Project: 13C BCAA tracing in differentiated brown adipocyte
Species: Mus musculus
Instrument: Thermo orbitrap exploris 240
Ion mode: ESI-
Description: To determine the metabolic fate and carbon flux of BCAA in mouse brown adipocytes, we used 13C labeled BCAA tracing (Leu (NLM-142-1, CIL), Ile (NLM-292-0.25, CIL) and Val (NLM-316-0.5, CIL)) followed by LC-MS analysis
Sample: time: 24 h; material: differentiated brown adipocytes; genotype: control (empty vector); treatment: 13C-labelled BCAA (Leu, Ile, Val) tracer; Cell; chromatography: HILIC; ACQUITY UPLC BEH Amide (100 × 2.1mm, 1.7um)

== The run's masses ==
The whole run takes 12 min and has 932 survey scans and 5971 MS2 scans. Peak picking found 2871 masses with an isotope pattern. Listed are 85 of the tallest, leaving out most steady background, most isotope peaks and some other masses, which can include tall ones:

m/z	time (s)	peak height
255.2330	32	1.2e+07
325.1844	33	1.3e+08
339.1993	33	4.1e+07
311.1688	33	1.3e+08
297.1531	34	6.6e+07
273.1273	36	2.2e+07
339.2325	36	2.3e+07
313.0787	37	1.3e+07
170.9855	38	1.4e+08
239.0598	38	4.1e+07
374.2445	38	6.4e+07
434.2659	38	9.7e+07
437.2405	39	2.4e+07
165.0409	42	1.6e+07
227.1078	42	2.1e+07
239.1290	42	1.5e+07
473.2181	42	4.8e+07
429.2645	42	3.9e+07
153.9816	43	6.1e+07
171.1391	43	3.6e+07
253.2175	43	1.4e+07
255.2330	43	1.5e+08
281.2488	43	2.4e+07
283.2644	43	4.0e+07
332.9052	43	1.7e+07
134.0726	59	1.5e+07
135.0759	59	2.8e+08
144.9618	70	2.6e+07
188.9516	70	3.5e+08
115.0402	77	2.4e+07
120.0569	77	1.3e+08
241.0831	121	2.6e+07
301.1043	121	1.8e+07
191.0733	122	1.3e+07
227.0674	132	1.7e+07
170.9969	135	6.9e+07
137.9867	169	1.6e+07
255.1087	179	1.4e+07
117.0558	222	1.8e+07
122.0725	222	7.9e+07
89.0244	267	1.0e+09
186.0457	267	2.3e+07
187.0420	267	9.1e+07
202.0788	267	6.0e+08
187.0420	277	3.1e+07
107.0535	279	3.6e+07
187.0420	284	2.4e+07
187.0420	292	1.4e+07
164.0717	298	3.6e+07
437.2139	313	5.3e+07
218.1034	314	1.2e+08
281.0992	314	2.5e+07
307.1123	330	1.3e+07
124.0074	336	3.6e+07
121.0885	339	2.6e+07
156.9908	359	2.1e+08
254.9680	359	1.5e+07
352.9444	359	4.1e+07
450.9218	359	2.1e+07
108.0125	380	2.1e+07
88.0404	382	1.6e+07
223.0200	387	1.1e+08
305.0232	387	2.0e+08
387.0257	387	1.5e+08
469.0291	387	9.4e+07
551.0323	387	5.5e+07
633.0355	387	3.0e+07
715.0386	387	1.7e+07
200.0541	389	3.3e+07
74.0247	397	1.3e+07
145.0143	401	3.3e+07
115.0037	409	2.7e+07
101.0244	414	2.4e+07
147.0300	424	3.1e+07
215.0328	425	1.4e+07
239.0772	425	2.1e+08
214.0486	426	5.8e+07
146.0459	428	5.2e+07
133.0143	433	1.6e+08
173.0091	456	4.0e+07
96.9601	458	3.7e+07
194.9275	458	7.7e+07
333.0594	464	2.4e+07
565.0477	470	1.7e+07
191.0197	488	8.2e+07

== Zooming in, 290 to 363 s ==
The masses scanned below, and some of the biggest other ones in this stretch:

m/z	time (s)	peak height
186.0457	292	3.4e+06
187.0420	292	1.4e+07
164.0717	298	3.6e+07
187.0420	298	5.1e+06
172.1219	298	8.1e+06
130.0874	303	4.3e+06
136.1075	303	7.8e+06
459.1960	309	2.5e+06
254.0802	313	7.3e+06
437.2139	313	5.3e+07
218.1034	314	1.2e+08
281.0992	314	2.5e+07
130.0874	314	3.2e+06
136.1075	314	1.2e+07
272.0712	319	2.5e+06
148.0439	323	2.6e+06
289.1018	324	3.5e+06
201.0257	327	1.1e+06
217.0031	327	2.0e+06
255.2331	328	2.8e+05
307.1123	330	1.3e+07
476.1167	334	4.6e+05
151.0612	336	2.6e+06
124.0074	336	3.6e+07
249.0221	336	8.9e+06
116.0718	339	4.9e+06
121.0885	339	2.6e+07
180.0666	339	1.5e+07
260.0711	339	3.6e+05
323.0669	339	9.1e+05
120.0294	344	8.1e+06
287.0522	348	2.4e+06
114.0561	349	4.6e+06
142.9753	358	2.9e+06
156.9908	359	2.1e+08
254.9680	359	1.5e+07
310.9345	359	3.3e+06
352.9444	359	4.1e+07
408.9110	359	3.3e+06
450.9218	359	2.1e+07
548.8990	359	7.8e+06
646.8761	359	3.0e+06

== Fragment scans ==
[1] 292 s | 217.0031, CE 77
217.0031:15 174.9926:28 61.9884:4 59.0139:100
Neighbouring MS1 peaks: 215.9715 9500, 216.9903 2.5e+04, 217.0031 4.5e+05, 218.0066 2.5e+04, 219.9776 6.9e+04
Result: Mass differences fit C2H2O to 174.9926. Small ions: 59.0139 C2H3O2-. Formula: undetermined. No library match.

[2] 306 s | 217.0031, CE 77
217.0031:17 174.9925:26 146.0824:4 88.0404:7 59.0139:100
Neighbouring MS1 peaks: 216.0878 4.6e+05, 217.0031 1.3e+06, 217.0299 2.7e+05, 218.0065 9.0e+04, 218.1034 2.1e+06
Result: Mass differences fit C2H2O to 174.9925. Small ions: 59.0139 C2H3O2-. Ranked ion formulas (unconfirmed): C4H11O6P2-, score 0.09. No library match.

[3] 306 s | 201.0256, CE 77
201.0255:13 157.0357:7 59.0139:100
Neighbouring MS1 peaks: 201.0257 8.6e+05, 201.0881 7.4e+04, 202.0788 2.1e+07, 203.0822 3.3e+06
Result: Ranked ion formulas (unconfirmed): C5H13O4S2-, score 0.12. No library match.

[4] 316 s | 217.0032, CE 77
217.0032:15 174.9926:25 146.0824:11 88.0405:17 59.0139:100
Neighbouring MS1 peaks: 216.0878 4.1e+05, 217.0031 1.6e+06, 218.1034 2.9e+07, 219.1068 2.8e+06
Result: Mass differences fit C2H2O to 174.9926. Small ions: 59.0139 C2H3O2-. Ranked ion formulas (unconfirmed): C4H11O6P2-, score 0.09. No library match.

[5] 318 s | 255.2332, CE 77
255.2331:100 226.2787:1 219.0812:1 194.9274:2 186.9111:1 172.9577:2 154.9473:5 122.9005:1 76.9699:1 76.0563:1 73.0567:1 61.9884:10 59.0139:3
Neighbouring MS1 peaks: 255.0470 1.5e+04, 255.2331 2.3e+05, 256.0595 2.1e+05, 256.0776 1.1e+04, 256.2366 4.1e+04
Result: Ion formula C16H31O2-; adduct and structure open.

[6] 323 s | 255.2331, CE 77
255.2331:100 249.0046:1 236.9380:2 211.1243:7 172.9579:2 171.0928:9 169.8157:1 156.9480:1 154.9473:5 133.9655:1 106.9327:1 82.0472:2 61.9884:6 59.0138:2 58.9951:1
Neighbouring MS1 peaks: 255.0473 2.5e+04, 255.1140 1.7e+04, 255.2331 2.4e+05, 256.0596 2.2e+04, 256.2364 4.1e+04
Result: Ion formula C16H31O2-; adduct and structure open.

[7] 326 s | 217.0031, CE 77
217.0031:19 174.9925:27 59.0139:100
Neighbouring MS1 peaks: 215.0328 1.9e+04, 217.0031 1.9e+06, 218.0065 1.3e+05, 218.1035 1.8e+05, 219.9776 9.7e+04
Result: Mass differences fit C2H2O to 174.9925. Small ions: 59.0139 C2H3O2-. Formula: undetermined. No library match.

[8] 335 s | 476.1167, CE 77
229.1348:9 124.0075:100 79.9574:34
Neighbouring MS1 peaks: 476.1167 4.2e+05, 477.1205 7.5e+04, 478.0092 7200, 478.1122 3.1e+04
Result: Ranked ion formulas (unconfirmed): C18H26N3O8S2-, score 0.60. The first would be C18H27N3O8S2 as [M-H]-. If C18H26N3O8S2-: fragments: 229.1348 C14H17N2O-, 124.0075 C2H6NO3S-. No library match.

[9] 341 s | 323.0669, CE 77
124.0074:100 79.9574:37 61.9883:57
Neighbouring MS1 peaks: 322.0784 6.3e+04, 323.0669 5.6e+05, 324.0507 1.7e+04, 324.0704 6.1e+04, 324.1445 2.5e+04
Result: Tentative composition C9H15N4O7S-.

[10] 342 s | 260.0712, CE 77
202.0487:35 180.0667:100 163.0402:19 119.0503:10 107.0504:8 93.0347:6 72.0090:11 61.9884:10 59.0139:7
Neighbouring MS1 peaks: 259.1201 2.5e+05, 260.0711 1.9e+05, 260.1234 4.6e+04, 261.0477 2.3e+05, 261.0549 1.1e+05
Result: Small ions: 107.0504 C7H7O-, 93.0347 C6H5O-, 72.0090 C2H2NO2-, 59.0139 C2H3O2-. Formula: undetermined. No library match.

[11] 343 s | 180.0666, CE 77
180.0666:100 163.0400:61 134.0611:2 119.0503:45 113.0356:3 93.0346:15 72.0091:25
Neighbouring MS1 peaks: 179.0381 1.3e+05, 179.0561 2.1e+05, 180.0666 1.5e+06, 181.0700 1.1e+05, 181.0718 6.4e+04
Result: [M-H]- of Tyrosine (C9H11NO3); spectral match. NC(Cc1ccc(O)cc1)C(=O)O The spectrum does not separate it from 3-Hydroxyphenylalanine (NC(Cc1cccc(O)c1)C(=O)O). Class: Organic acids and derivatives / Carboxylic acids and derivatives.

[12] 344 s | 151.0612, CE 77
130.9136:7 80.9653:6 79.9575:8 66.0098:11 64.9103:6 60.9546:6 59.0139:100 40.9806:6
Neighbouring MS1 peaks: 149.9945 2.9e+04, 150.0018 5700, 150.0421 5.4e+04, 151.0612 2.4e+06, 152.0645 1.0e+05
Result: Ion formula C5H11O5-; adduct and structure open.

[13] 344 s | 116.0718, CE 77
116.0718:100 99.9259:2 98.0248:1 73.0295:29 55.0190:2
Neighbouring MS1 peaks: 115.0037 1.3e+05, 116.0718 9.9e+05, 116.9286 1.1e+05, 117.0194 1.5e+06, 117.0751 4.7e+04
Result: C5H10NO2-; most likely C5H11NO2 as [M-H]-. No structure assigned. Class: Carboxylic acids and derivatives.
Chance of each structure for C5H11NO2 [M-H]-:
  VALINE, CC(C)C(N)C(=O)O 10%
  none of these 90%

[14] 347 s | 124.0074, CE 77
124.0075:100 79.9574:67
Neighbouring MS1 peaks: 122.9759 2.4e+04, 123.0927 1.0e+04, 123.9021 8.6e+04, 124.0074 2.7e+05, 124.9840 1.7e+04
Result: Best structure, with high confidence: Taurine, NCCS(=O)(=O)O (C2H7NO3S, [M-H]-). Class: Organic sulfonic acids and derivatives.
Chance of each structure for C2H7NO3S [M-H]-:
  Taurine, NCCS(=O)(=O)O 96%
  none of these 4%

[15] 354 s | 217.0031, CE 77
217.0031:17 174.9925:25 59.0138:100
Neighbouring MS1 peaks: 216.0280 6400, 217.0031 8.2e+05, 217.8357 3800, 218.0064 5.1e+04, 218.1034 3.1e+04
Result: Mass differences fit C2H2O to 174.9925. Small ions: 59.0138 C2H3O2-. Ranked ion formulas (unconfirmed): C4H11O6P2-, score 0.08. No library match.

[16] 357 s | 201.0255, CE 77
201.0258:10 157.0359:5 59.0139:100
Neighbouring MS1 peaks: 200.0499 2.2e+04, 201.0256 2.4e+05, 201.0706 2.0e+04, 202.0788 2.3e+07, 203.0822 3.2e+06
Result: Ranked ion formulas (unconfirmed): C5H13O4S2-, score 0.11. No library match.

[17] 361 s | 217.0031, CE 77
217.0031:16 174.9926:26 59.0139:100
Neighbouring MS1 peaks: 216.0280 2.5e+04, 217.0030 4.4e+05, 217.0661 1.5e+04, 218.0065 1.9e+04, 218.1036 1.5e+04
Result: Mass differences fit C2H2O to 174.9926. Small ions: 59.0139 C2H3O2-. Ranked ion formulas (unconfirmed): C4H11O6P2-, score 0.34. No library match.

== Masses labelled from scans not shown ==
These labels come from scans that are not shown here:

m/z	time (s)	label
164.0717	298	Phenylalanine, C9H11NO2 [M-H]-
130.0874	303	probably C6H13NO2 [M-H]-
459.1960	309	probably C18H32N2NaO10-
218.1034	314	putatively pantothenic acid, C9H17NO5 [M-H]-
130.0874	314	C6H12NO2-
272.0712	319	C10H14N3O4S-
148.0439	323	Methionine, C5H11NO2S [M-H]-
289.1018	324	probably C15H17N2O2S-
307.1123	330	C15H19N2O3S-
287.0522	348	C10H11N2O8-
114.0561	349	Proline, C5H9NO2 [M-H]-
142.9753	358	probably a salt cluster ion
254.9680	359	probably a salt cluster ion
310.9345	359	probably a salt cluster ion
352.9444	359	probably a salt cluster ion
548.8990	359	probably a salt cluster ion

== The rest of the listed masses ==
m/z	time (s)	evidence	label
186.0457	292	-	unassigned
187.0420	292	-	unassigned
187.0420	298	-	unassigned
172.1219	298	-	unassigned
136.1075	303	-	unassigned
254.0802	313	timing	probably [M+Cl]- of the molecule that gives 218.1034 (putatively pantothenic acid)
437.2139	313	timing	probably [2M-H]- of the molecule that gives 218.1034 (putatively pantothenic acid)
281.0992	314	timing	probably [M+NO3]- of the molecule that gives 218.1034 (putatively pantothenic acid)
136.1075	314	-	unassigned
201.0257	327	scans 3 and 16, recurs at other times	unassigned (perhaps background, or a peak's tail)
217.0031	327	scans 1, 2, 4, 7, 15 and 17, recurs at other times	unassigned (perhaps background, or a peak's tail)
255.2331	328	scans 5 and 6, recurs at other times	probably C16H31O2- (perhaps background, or a peak's tail)
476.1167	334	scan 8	unassigned
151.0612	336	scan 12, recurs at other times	C5H11O5- (perhaps background, or a peak's tail)
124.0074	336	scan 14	Taurine, C2H7NO3S [M-H]-
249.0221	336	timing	probably [2M-H]- of the molecule that gives 124.0074 (Taurine)
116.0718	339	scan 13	probably C5H11NO2 [M-H]-
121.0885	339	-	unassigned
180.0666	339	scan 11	putatively Tyrosine or an isomer, C9H11NO3 [M-H]-
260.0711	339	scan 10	unassigned
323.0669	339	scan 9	tentatively C9H15N4O7S-
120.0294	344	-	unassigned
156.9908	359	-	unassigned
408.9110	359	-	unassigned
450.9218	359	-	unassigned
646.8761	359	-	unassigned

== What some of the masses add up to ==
- At 314 s, 4 masses probably come from one molecule, putatively pantothenic acid (C9H17NO5): 218.1034 [M-H]-, 254.0802 [M+Cl]-, 281.0992 [M+NO3]- and 437.2139 [2M-H]-.
- At 336 s, 2 masses probably come from one molecule, Taurine (C2H7NO3S): 124.0074 [M-H]- and 249.0221 [2M-H]-.